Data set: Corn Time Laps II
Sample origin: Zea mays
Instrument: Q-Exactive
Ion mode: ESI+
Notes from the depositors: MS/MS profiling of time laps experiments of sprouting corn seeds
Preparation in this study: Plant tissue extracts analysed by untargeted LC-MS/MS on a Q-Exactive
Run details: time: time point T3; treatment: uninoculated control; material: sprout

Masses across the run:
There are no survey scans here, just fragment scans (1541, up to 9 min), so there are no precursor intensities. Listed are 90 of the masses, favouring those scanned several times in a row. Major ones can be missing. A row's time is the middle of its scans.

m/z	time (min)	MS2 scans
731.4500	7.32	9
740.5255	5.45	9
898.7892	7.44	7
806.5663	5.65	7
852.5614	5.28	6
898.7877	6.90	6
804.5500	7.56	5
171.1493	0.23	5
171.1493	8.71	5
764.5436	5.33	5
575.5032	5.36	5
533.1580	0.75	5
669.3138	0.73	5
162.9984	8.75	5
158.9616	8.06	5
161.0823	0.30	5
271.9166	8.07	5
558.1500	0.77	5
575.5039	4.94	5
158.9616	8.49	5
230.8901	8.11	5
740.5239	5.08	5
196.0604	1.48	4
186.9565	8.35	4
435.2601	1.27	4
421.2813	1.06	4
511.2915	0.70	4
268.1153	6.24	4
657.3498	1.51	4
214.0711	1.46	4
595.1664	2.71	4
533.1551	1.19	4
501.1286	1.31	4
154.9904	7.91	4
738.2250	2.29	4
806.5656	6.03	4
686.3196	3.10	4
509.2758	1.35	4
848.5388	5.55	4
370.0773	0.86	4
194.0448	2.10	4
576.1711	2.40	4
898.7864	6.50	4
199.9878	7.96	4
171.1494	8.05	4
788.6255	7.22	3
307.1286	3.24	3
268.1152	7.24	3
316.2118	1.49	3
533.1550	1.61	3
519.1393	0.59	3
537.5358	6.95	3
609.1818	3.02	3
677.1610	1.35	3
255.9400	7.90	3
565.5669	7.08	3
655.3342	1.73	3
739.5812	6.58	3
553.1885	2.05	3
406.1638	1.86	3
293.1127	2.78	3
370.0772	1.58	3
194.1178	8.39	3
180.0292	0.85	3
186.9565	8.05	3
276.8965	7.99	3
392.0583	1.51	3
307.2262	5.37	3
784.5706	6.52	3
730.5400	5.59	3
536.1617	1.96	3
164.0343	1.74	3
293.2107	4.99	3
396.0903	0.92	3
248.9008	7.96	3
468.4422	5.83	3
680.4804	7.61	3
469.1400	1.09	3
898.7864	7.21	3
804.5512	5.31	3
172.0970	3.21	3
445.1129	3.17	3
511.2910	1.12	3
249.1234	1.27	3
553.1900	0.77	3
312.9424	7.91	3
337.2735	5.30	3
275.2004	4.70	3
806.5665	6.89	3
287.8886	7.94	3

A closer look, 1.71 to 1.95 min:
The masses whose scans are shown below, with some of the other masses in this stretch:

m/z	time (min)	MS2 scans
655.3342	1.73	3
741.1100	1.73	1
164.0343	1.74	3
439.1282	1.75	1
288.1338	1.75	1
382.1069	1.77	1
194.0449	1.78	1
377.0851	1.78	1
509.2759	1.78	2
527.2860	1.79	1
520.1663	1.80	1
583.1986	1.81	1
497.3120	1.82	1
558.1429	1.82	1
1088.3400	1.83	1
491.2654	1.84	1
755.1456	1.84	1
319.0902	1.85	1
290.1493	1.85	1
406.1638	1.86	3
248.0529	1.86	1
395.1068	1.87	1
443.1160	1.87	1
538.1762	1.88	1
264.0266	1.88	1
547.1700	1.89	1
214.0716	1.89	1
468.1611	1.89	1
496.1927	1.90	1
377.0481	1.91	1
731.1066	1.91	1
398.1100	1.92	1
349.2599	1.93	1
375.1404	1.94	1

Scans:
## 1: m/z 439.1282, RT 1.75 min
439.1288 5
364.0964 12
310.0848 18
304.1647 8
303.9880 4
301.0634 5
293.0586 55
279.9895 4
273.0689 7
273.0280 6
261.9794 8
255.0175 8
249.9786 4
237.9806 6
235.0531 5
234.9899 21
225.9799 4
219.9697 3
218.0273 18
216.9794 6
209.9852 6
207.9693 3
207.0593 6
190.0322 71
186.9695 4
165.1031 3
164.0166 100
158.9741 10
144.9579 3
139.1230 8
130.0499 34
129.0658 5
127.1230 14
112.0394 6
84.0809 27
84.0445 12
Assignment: Ion C18H23N4O7S+, likely [M+H]+ of C18H22N4O7S; structure open.
Peaks: 439.1288 C18H23N4O7S+ precursor | 364.0964 C16H18N3O5S+ (loss of C2H5NO2) | 310.0848 C13H16N3O4S+ | 304.1647 C16H22N3O3+ | 301.0634 C15H13N2O3S+ | 293.0586 C13H13N2O4S+ | 273.0689 C14H13N2O2S+ | 273.0280 C8H9N4O5S+ | 255.0175 C8H7N4O4S+ | 235.0531 C11H11N2O2S+ | 234.9899 C7H7O7S+ | 218.0273 C11H8NO2S+ | 216.9794 C7H5O6S+ | 207.0593 C10H11N2OS+ | 190.0322 C10H8NOS+ | 164.0166 C8H6NOS+ | 158.9741 C5H3O4S+ | 139.1230 C8H15N2+ | 130.0499 C5H8NO3+ | 129.0658 C5H9N2O2+ | 127.1230 C7H15N2+ | 112.0394 C5H6NO2+ | 84.0809 C5H10N+ | 84.0445 C4H6NO+

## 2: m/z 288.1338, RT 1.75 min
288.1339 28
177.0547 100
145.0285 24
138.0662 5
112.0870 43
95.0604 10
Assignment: Ion formula C15H18N3O3+; adduct and structure open.
Peaks: 288.1339 C15H18N3O3+ precursor | 177.0547 C10H9O3+ | 145.0285 C9H5O2+ | 138.0662 C6H8N3O+ | 112.0870 C5H10N3+ | 95.0604 C5H7N2+

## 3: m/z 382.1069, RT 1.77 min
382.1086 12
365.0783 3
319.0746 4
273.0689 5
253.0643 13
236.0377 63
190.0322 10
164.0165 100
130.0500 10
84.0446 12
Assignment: Tentative composition C16H20N3O6S+.
Peaks: 382.1086 C16H20N3O6S+ precursor | 273.0689 C14H13N2O2S+ | 253.0643 C11H13N2O3S+ | 236.0377 C11H10NO3S+ | 190.0322 C10H8NOS+ | 164.0165 C8H6NOS+ | 130.0500 C5H8NO3+ | 84.0446 C4H6NO+

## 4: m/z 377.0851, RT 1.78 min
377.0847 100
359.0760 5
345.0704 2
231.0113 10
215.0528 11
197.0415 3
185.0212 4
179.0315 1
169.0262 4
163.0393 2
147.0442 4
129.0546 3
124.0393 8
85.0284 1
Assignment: Tentatively Chlorogenic Acid, O=C(C=Cc1ccc(O)c(O)c1)OC1CC(O)(C(=O)O)CC(O)C1O (C16H18O9, [M+Na]+). Likely class: Organooxygen compounds.
Structure candidates for C16H18O9 [M+Na]+, most likely first: Chlorogenic Acid, O=C(C=Cc1ccc(O)c(O)c1)OC1CC(O)(C(=O)O)CC(O)C1O, p=52% | Cryptochlorogenic acid, O=C(C=Cc1ccc(O)c(O)c1)OC1C(O)CC(O)(C(=O)O)CC1O, p=13% | 1-Caffeoylquinic acid, O=C(C=Cc1ccc(O)c(O)c1)OC1(C(=O)O)CC(O)C(O)C(O)C1, p=6% | O=C(C=Cc1ccc(O)c(O)c1)OC1CC(O)C(C(=O)O)C(O)C1O, p=5% | O=C(C=Cc1cccc(O)c1O)OC1C(O)CC(O)(C(=O)O)CC1O, p=4% | something else, p=20%
Peaks: 377.0847 C16H18NaO9+ precursor | 231.0113 C6H8NaO8+ | 215.0528 C7H12NaO6+ | 197.0415 C7H10NaO5+ | 185.0212 C9H6NaO3+ | 179.0315 C7H8NaO4+ | 169.0262 C9H6NaO2+ | 163.0393 C9H7O3+ | 147.0442 C9H7O2+ | 129.0546 C6H9O3+ | 85.0284 C4H5O2+

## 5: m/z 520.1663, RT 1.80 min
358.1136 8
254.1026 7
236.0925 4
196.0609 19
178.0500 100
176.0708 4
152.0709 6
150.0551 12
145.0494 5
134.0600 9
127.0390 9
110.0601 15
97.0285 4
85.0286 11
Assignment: Ion formula C21H30NO14+; adduct and structure open.
Peaks: 358.1136 C15H20NO9+ | 254.1026 C12H16NO5+ | 196.0609 C9H10NO4+ | 178.0500 C9H8NO3+ | 152.0709 C8H10NO2+ | 150.0551 C8H8NO2+ | 145.0494 C6H9O4+ | 134.0600 C8H8NO+ | 127.0390 C6H7O3+ | 110.0601 C6H8NO+ | 97.0285 C5H5O2+ | 85.0286 C4H5O2+

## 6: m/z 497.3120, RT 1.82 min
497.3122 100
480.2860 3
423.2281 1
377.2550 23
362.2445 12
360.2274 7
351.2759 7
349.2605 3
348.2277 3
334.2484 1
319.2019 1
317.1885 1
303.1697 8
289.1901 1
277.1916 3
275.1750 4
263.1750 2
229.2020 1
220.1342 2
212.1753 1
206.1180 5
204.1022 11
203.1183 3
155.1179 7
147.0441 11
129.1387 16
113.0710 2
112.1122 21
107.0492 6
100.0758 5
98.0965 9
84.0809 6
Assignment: Ion C28H41N4O4+, likely [M+H]+ of C28H40N4O4; structure open.
Structure candidates for C28H40N4O4 [M+H]+, most likely first: O=C1CC(c2ccc(O)cc2)NCCCNCCCCN(C(=O)CCc2ccc(O)cc2)CCCN1 (in silico), p=20% | something else, p=80%
Peaks: 497.3122 C28H41N4O4+ precursor | 480.2860 C28H38N3O4+ (loss of NH3) | 377.2550 C20H33N4O3+ | 362.2445 C20H32N3O3+ | 360.2274 C20H30N3O3+ | 351.2759 C19H35N4O2+ | 349.2605 C19H33N4O2+ | 348.2277 C19H30N3O3+ | 303.1697 C17H23N2O3+ | 289.1901 C17H25N2O2+ | 277.1916 C16H25N2O2+ | 275.1750 C16H23N2O2+ | 263.1750 C15H23N2O2+ | 220.1342 C13H18NO2+ | 212.1753 C11H22N3O+ | 206.1180 C12H16NO2+ | 204.1022 C12H14NO2+ | 203.1183 C12H15N2O+ | 155.1179 C8H15N2O+ | 147.0441 C9H7O2+ | 129.1387 C7H17N2+ | 113.0710 C5H9N2O+ | 112.1122 C7H14N+ | 107.0492 C7H7O+ | 100.0758 C5H10NO+ | 98.0965 C6H12N+ | 84.0809 C5H10N+

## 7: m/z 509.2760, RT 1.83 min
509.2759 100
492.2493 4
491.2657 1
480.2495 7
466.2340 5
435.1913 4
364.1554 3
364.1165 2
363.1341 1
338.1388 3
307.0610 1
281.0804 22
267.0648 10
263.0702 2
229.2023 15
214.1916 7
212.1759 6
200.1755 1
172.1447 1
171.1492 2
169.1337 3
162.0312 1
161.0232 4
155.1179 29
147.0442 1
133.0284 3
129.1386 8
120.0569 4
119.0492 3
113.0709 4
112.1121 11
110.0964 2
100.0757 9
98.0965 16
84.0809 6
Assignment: Ion C28H37N4O5+, likely [M+H]+ of C28H36N4O5; structure open.
Peaks: 509.2759 C28H37N4O5+ precursor | 492.2493 C28H34N3O5+ (loss of NH3) | 491.2657 C28H35N4O4+ (loss of H2O) | 480.2495 C27H34N3O5+ (loss of CH3N) | 466.2340 C26H32N3O5+ (loss of C2H5N) | 435.1913 C25H27N2O5+ (loss of C3H10N2) | 364.1554 C22H22NO4+ | 338.1388 C20H20NO4+ | 281.0804 C17H13O4+ | 267.0648 C16H11O4+ | 263.0702 C17H11O3+ | 229.2023 C11H25N4O+ | 214.1916 C11H24N3O+ | 212.1759 C11H22N3O+ | 171.1492 C9H19N2O+ | 169.1337 C9H17N2O+ | 161.0232 C9H5O3+ | 155.1179 C8H15N2O+ | 133.0284 C8H5O2+ | 129.1386 C7H17N2+ | 120.0569 C8H8O+• | 119.0492 C8H7O+ | 113.0709 C5H9N2O+ | 112.1121 C7H14N+ | 110.0964 C7H12N+ | 100.0757 C5H10NO+ | 98.0965 C6H12N+ | 84.0809 C5H10N+

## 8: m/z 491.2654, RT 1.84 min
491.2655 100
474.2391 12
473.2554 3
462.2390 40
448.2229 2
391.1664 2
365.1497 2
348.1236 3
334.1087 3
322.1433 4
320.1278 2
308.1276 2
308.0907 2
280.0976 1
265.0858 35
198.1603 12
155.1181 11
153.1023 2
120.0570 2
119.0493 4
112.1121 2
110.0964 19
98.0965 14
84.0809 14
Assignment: Ion C28H35N4O4+, likely [M+H]+ of C28H34N4O4; structure open.
Peaks: 491.2655 C28H35N4O4+ precursor | 474.2391 C28H32N3O4+ (loss of NH3) | 473.2554 C28H33N4O3+ (loss of H2O) | 462.2390 C27H32N3O4+ (loss of CH3N) | 448.2229 C26H30N3O4+ (loss of C2H5N) | 391.1664 C23H23N2O4+ | 365.1497 C21H21N2O4+ | 348.1236 C21H18NO4+ | 334.1087 C20H16NO4+ | 322.1433 C20H20NO3+ | 320.1278 C20H18NO3+ | 265.0858 C17H13O3+ | 198.1603 C10H20N3O+ | 155.1181 C8H15N2O+ | 153.1023 C8H13N2O+ | 119.0493 C8H7O+ | 112.1121 C7H14N+ | 110.0964 C7H12N+ | 98.0965 C6H12N+ | 84.0809 C5H10N+

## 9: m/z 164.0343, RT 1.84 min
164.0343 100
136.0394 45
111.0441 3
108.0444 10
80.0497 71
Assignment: Ion formula C8H6NO3+; adduct and structure open.
Peaks: 164.0343 C8H6NO3+ precursor | 136.0394 C7H6NO2+ (loss of CO) | 108.0444 C6H6NO+ (loss of C2O2) | 80.0497 C5H6N+ (loss of C3O3)

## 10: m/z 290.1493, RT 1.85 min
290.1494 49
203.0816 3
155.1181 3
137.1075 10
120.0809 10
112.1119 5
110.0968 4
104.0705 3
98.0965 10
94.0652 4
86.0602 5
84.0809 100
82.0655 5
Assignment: Ion C15H20N3O3+, likely [M+H]+ of C15H19N3O3; structure open.
Peaks: 290.1494 C15H20N3O3+ precursor | 137.1075 C8H13N2+ | 120.0809 C8H10N+ | 112.1119 C7H14N+ | 110.0968 C7H12N+ | 98.0965 C6H12N+ | 94.0652 C6H8N+ | 86.0602 C4H8NO+ | 84.0809 C5H10N+ | 82.0655 C5H8N+

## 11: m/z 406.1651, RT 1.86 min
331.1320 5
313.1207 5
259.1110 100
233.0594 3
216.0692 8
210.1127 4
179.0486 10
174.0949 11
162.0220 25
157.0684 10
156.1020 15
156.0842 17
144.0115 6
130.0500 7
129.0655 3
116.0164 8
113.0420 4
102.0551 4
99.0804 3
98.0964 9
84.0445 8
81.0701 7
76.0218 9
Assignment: Ion C16H28N3O7S+, likely [M+H]+ of C16H27N3O7S; structure open.
Structure candidates for C16H27N3O7S [M+H]+, most likely first: CCCC(CC=O)SCC(NC(=O)CCC(N)C(=O)O)C(=O)NCC(=O)O, p=37% | something else, p=63%
Peaks: 331.1320 C14H23N2O5S+ (loss of C2H5NO2) | 313.1207 C14H21N2O4S+ (loss of C2H7NO3) | 259.1110 C11H19N2O3S+ | 216.0692 C9H14NO3S+ | 174.0949 C8H16NOS+ | 162.0220 C5H8NO3S+ | 157.0684 C8H13OS+ | 156.1020 C8H14NO2+ | 156.0842 C8H14NS+ | 144.0115 C5H6NO2S+ | 130.0500 C5H8NO3+ | 116.0164 C4H6NOS+ | 98.0964 C6H12N+ | 84.0445 C4H6NO+ | 81.0701 C6H9+ | 76.0218 C2H6NS+

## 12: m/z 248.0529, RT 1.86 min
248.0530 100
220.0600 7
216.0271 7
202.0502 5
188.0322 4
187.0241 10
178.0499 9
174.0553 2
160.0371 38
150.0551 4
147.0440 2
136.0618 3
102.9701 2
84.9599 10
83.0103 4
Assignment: Ion C10H11NNaO5+, likely [M+Na]+ of C10H11NO5; structure open. This ion alone may not settle the call.
Peaks: 248.0530 C10H11NNaO5+ precursor | 216.0271 C9H7NNaO4+ (loss of CH4O) | 188.0322 C8H7NNaO3+ (loss of C2H4O2) | 187.0241 C8H6NNaO3+• | 178.0499 C9H8NO3+ (loss of CH3NaO2) | 174.0553 C10H8NO2+ | 160.0371 C7H7NNaO2+ (loss of C3H4O3) | 150.0551 C8H8NO2+ (loss of C2H3NaO3) | 147.0440 C9H7O2+ | 83.0103 C2H4NaO2+

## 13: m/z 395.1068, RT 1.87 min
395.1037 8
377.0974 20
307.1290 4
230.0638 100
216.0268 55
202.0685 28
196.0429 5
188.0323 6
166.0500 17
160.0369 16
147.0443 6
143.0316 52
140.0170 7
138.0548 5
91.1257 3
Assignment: Precursor loses H2O to 377.0974. Formula candidates: C15H20N2NaO9+, score 0.21. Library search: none.

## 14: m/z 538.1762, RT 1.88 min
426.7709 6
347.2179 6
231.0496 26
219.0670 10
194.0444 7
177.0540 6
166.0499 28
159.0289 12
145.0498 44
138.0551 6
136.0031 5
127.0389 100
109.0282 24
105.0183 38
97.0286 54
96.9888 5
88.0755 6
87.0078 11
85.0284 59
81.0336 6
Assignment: Ion formula C21H32NO15+; adduct and structure open.
Peaks: 231.0496 C9H11O7+ | 194.0444 C9H8NO4+ | 177.0540 C10H9O3+ | 166.0499 C8H8NO3+ | 159.0289 C6H7O5+ | 145.0498 C6H9O4+ | 127.0389 C6H7O3+ | 109.0282 C6H5O2+ | 105.0183 C3H5O4+ | 97.0286 C5H5O2+ | 87.0078 C3H3O3+ | 85.0284 C4H5O2+ | 81.0336 C5H5O+

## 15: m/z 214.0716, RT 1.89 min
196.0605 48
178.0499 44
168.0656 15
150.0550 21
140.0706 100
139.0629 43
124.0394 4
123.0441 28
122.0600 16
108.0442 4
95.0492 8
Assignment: Ion C9H12NO5+, likely [M+H]+ of C9H11NO5; structure open.
Peaks: 196.0605 C9H10NO4+ (loss of H2O) | 178.0499 C9H8NO3+ (loss of 2 H2O) | 168.0656 C8H10NO3+ (loss of CH2O2) | 150.0550 C8H8NO2+ (loss of CH2O2 + H2O) | 140.0706 C7H10NO2+ (loss of C2H2O3) | 139.0629 C7H9NO2+• | 123.0441 C7H7O2+ (loss of C2H5NO3) | 122.0600 C7H8NO+ (loss of C2H4O4) | 108.0442 C6H6NO+ | 95.0492 C6H7O+

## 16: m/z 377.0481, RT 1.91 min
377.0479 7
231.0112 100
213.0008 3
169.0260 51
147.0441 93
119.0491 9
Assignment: Tentatively O=C(O)CC(O)(C(=O)O)C(OC(=O)C=Cc1ccc(O)cc1)C(=O)O (C15H14O10, [M+Na]+).
Structure candidates for C15H14O10 [M+Na]+, most likely first: O=C(O)CC(O)(C(=O)O)C(OC(=O)C=Cc1ccc(O)cc1)C(=O)O, p=61% | something else, p=39%
Peaks: 377.0479 C15H14NaO10+ precursor | 231.0112 C6H8NaO8+ | 169.0260 C9H6NaO2+ | 147.0441 C9H7O2+ | 119.0491 C8H7O+

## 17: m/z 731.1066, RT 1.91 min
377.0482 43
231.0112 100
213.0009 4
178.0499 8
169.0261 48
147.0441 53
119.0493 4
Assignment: Comes out with scan 16, and together they fit one molecule, C15H14O10, as [M+Na]+ there and [2M+Na]+ here. So this ion is probably C30H28NaO20+.
Structure candidates for C15H14O10 [2M+Na]+, most likely first: O=C(O)CC(O)(C(=O)O)C(OC(=O)C=Cc1ccc(O)cc1)C(=O)O, p=23% | something else, p=77%
Peaks: 377.0482 C15H14NaO10+ | 231.0112 C6H8NaO8+ | 213.0009 C6H6NaO7+ | 169.0261 C9H6NaO2+ | 147.0441 C9H7O2+

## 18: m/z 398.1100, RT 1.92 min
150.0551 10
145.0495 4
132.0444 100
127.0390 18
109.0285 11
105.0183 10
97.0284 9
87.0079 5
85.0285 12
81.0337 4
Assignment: Ion C17H20NO10+, likely [M+H]+ of C17H19NO10; structure open.
Structure candidates for C17H19NO10 [M+H]+, most likely first: O=C(O)CC(=O)OCC1OC(OC2C(O)=Nc3ccccc32)C(O)C(O)C1O (in silico), p=18% | something else, p=82%
Peaks: 150.0551 C8H8NO2+ | 132.0444 C8H6NO+ | 127.0390 C6H7O3+ | 109.0285 C6H5O2+ | 105.0183 C3H5O4+ | 97.0284 C5H5O2+ | 87.0079 C3H3O3+ | 85.0285 C4H5O2+

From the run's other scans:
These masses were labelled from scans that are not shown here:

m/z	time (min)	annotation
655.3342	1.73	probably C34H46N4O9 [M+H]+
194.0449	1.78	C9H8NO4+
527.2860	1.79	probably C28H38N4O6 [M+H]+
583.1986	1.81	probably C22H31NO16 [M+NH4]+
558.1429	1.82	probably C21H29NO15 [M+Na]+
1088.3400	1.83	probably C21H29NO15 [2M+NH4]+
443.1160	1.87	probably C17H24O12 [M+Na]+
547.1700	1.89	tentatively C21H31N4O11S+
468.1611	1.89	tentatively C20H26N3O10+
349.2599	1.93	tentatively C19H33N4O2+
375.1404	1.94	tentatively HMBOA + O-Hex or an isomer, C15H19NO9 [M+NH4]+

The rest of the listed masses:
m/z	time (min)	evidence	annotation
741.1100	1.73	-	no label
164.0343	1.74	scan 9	C8H6NO3+
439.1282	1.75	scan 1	probably C18H22N4O7S [M+H]+
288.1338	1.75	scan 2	C15H18N3O3+
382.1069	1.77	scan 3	tentatively C16H20N3O6S+
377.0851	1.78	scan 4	tentatively Chlorogenic Acid, C16H18O9 [M+Na]+
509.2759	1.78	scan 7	probably C28H36N4O5 [M+H]+
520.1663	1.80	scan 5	C21H30NO14+
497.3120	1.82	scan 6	probably C28H40N4O4 [M+H]+
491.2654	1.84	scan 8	probably C28H34N4O4 [M+H]+
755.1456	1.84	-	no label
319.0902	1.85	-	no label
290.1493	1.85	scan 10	probably C15H19N3O3 [M+H]+
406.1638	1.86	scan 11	probably C16H27N3O7S [M+H]+
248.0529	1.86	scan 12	probably C10H11NO5 [M+Na]+
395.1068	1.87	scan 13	no label
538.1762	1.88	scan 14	C21H32NO15+
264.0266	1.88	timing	probably [M+K]+ of the molecule that gives 248.0529 (C10H11NO5)
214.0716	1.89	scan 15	probably C9H11NO5 [M+H]+
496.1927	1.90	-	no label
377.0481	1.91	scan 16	tentatively O=C(O)CC(O)(C(=O)O)C(OC(=O)C=Cc1ccc(O)cc1)C(=O)O, C15H14O10 [M+Na]+
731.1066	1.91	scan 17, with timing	probably [2M+Na]+ of the molecule that gives 377.0481 (C15H14O10)
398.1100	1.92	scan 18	probably C17H19NO10 [M+H]+

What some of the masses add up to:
- At 1.86 min, 2 masses probably come from one molecule, C10H11NO5: 248.0529 [M+Na]+ and 264.0266 [M+K]+.
- At 1.91 min, 2 masses probably come from one molecule, tentatively O=C(O)CC(O)(C(=O)O)C(OC(=O)C=Cc1ccc(O)cc1)C(=O)O (C15H14O10): 377.0481 [M+Na]+ and 731.1066 [2M+Na]+.